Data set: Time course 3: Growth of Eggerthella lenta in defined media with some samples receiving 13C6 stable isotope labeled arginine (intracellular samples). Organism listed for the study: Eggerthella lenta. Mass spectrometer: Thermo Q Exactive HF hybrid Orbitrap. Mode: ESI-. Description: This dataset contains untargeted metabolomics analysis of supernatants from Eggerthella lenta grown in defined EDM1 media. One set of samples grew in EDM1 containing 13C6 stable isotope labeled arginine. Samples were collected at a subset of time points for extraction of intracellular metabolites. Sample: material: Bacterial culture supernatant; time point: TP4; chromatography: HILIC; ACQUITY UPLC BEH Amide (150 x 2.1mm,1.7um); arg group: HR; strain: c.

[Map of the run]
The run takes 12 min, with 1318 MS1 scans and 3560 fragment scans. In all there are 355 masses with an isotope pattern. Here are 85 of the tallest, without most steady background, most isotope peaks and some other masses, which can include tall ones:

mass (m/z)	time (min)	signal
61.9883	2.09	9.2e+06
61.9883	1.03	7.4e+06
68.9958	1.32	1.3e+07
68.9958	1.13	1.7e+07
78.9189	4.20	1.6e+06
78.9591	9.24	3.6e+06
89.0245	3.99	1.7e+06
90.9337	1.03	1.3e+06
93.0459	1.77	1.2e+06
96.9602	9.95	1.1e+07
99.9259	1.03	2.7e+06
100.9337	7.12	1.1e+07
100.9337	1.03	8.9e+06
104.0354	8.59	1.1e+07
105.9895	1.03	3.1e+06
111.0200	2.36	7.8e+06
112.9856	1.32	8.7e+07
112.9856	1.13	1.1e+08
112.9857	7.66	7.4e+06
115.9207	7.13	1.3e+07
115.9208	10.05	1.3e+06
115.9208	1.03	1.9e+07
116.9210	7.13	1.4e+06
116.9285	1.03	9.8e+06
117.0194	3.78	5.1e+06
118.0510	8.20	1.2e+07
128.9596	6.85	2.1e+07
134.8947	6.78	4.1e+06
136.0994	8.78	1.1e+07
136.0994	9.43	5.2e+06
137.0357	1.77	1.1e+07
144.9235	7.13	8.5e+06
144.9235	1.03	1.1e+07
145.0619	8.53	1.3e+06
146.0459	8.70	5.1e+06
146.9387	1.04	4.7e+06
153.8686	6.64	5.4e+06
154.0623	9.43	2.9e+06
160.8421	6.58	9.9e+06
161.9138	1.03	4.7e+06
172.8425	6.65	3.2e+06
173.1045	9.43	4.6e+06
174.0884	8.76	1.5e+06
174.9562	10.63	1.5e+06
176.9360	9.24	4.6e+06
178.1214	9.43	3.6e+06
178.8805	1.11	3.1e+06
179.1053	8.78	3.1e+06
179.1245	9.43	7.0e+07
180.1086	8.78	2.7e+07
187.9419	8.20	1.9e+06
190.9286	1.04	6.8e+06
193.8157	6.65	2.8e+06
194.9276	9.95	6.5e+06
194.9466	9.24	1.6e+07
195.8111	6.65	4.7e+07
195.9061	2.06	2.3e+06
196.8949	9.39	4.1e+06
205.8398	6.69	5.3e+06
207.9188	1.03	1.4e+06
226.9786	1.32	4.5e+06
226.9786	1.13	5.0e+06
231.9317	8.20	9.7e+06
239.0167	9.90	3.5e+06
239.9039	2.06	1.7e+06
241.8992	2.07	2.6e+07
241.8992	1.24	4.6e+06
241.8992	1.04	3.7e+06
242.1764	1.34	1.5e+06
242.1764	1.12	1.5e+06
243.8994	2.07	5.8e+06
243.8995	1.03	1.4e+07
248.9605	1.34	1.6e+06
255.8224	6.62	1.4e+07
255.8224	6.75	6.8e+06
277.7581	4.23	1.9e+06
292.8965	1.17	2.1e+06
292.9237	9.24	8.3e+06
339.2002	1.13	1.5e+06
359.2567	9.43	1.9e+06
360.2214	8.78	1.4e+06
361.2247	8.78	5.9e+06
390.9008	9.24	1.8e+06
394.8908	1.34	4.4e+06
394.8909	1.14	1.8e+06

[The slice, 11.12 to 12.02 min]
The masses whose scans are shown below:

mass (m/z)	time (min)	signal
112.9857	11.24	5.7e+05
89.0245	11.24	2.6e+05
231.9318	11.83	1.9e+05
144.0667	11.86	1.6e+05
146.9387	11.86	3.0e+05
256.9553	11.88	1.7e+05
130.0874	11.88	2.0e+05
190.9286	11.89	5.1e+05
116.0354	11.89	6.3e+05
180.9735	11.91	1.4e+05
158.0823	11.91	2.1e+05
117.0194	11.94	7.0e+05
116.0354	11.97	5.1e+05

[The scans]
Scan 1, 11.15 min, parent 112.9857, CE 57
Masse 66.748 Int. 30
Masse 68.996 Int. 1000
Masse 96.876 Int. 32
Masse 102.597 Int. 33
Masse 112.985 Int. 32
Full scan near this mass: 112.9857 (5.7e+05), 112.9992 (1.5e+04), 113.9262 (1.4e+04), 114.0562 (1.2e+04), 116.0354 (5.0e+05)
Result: Precursor loses CO2 to 68.996. Likely Trifluoroacetic acid, O=C(O)C(F)(F)F (C2HF3O2, [M-H]-). This scan alone may not settle the call. Confidence 0.76.
Structure candidates for C2HF3O2 [M-H]-, most likely first:
- Trifluoroacetic acid, O=C(O)C(F)(F)F, p=0.76
- not listed, p=0.24

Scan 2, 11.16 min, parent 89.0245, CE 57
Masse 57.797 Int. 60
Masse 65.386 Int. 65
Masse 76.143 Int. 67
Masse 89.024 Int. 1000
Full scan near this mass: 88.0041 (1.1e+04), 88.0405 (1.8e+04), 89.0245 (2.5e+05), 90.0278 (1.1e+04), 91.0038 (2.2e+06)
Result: Best ion formula, uncertain: C3H5O3-. This scan alone may not settle the call.

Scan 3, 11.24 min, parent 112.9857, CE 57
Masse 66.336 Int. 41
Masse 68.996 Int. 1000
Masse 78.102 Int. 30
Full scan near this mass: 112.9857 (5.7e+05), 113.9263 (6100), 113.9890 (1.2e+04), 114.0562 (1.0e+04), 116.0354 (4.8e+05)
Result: Precursor loses CO2 to 68.996. Tentatively Trifluoroacetic acid, O=C(O)C(F)(F)F (C2HF3O2, [M-H]-). Confidence 0.64. Class: Carboxylic acids and derivatives. This scan alone may not settle the call.
Structure candidates for C2HF3O2 [M-H]-, most likely first:
- Trifluoroacetic acid, O=C(O)C(F)(F)F, p=0.64
- 2,2-difluoro-2-hydroxyacetyl fluoride, O=C(F)C(O)(F)F, p=0.06
- 3,3,4-trifluorodioxetane, FC1OOC1(F)F, p=0.03
- not listed, p=0.27

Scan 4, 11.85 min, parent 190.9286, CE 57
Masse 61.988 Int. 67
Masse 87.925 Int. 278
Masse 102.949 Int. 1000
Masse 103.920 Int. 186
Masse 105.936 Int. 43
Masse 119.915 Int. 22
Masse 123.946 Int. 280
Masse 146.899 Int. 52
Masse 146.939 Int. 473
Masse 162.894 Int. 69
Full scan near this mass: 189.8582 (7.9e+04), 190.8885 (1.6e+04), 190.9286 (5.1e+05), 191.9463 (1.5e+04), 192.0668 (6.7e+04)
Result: Reads as inorganic or metal-containing ion. Confidence 0.80.

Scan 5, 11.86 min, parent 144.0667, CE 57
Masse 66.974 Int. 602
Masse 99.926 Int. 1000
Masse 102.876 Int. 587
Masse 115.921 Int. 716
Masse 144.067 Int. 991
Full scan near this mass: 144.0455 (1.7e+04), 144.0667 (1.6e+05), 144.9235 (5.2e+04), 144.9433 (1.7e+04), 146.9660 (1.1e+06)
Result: Best ion formula, uncertain: C6H10NO3-.

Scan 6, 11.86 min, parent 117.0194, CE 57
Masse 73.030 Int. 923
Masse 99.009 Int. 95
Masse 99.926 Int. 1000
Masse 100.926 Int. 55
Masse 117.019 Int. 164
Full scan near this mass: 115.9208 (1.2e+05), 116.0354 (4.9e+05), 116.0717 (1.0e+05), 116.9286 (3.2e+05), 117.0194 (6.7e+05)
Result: Precursor loses CO2 to 73.030. Likely Succinic acid, O=C(O)CCC(=O)O (C4H6O4, [M-H]-).

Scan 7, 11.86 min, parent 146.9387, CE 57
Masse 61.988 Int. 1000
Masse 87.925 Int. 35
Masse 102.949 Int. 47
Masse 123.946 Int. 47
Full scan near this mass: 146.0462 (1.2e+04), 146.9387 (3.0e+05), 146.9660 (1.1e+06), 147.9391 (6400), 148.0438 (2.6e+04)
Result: Reads as inorganic or metal-containing ion. This scan alone may not settle the call. Confidence 0.78. The spectrum may be mixed.

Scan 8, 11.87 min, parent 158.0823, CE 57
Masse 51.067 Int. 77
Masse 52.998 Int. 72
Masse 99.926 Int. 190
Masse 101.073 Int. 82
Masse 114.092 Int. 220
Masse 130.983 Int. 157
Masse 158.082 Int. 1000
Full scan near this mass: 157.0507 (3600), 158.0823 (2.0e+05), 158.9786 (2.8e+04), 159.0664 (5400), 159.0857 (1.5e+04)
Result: Precursor loses CO2 to 114.092. Likely formula C7H13NO3 ([M-H]-, ion C7H12NO3-).

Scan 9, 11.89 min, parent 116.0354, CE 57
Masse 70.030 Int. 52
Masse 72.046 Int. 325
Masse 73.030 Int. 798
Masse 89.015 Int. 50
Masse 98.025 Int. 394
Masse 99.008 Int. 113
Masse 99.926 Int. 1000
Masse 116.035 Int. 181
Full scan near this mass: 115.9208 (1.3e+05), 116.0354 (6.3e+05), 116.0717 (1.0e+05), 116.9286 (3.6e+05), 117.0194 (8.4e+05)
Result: Precursor loses NH3 to 99.008, H2O to 98.025, HNCO to 73.030, CO2 to 72.046. Composition C4H6NO3-; not identified further. Confidence 1.00.

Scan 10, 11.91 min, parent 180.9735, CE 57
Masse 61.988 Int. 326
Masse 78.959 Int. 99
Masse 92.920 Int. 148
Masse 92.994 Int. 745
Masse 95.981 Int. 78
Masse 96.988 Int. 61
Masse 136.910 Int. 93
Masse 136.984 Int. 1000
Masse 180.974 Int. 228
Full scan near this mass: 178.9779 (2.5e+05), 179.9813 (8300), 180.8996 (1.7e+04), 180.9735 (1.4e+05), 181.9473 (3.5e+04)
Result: Reads as inorganic or metal-containing ion. Confidence 0.80.

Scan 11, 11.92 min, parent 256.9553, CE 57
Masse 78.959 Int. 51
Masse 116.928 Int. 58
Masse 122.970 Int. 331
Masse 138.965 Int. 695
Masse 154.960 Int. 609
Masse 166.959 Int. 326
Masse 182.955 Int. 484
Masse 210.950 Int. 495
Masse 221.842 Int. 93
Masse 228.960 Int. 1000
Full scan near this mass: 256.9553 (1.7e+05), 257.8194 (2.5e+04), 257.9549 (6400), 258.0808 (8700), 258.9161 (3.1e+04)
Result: Reads as inorganic or metal-containing ion. Confidence 0.80.

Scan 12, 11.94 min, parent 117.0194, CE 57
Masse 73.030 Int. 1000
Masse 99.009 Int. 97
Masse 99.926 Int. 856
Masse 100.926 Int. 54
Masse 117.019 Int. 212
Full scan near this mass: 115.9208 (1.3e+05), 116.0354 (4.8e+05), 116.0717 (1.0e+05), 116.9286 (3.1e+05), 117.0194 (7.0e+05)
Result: Precursor loses CO2 to 73.030. Likely Succinic acid, O=C(O)CCC(=O)O (C4H6O4, [M-H]-). Confidence 0.75.
Structure candidates for C4H6O4 [M-H]-, most likely first:
- Succinic acid, O=C(O)CCC(=O)O, p=0.75
- not listed, p=0.25

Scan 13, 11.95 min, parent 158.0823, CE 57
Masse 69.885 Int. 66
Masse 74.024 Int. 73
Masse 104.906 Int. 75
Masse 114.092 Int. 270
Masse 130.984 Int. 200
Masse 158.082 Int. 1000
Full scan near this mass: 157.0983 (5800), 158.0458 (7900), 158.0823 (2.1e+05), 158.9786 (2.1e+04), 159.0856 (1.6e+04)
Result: Likely formula C7H13NO3 ([M-H]-, ion C7H12NO3-). Confidence 0.99. Class: Carboxylic acids and derivatives.
Structure candidates for C7H13NO3 [M-H]-, most likely first:
- 2-methylbutyrylglycine, CCC(C)C(=O)NCC(=O)O, p=0.22
- 2-(2,2-dimethylpropanoylamino)acetic acid, CC(C)(C)C(=O)NCC(=O)O, p=0.08
- Gly-C5:0, CCCCC(=O)NCC(=O)O, p=0.04
- Isovalerylglycine, CC(C)CC(=O)NCC(=O)O, p=0.04
- not listed, p=0.62

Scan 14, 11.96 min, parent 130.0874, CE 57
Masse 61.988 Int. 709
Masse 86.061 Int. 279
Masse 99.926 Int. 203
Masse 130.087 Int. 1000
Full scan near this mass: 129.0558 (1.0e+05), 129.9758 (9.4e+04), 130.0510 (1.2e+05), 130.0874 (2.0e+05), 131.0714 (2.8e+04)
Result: Best ion formula, uncertain: C6H12NO2-. The spectrum may be mixed.

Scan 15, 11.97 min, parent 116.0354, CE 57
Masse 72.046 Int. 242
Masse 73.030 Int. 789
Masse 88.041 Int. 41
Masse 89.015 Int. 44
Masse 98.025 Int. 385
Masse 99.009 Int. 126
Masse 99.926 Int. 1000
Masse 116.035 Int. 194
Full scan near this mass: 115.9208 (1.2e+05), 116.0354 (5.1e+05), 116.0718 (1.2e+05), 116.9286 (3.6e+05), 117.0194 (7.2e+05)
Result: Precursor loses NH3 to 99.009, H2O to 98.025, HNCO to 73.030, CO2 to 72.046. Composition C4H6NO3-; not identified further. Confidence 1.00.

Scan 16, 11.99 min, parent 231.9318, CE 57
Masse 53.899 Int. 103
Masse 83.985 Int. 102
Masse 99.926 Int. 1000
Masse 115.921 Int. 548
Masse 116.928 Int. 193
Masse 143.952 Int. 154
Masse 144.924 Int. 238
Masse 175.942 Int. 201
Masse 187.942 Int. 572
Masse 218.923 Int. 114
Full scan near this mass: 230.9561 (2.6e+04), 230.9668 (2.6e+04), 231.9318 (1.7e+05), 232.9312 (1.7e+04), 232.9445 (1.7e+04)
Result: Reads as inorganic or metal-containing ion. Confidence 0.80.

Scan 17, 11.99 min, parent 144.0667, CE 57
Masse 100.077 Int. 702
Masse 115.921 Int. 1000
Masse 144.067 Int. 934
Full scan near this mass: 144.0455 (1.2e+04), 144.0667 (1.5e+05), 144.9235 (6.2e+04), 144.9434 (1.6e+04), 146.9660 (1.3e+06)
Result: Precursor loses CO2 to 100.077. Best ion formula, uncertain: C6H10NO3-.

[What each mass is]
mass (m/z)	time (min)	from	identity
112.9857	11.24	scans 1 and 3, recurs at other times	likely Trifluoroacetic acid, C2HF3O2 [M-H]-, usually a lab contaminant (perhaps background, or a peak's tail)
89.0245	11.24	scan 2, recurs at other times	tentatively C3H5O3- (perhaps background, or a peak's tail)
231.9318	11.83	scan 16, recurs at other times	probably an inorganic or metal-containing ion (perhaps background, or a peak's tail)
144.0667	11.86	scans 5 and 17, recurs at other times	tentatively C6H10NO3- (perhaps background, or a peak's tail)
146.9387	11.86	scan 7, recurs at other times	probably an inorganic or metal-containing ion (perhaps background, or a peak's tail)
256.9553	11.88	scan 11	probably an inorganic or metal-containing ion
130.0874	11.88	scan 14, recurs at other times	tentatively C6H12NO2- (the spectrum may be mixed) (perhaps background, or a peak's tail)
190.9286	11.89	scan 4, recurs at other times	probably an inorganic or metal-containing ion (perhaps background, or a peak's tail)
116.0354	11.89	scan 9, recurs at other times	C4H6NO3- (perhaps background, or a peak's tail)
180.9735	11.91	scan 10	probably an inorganic or metal-containing ion
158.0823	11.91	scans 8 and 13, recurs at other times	probably C7H13NO3 [M-H]- (perhaps background, or a peak's tail)
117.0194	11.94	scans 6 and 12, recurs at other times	likely Succinic acid, C4H6O4 [M-H]- (perhaps background, or a peak's tail)
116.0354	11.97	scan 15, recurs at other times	C4H6NO3- (perhaps background, or a peak's tail)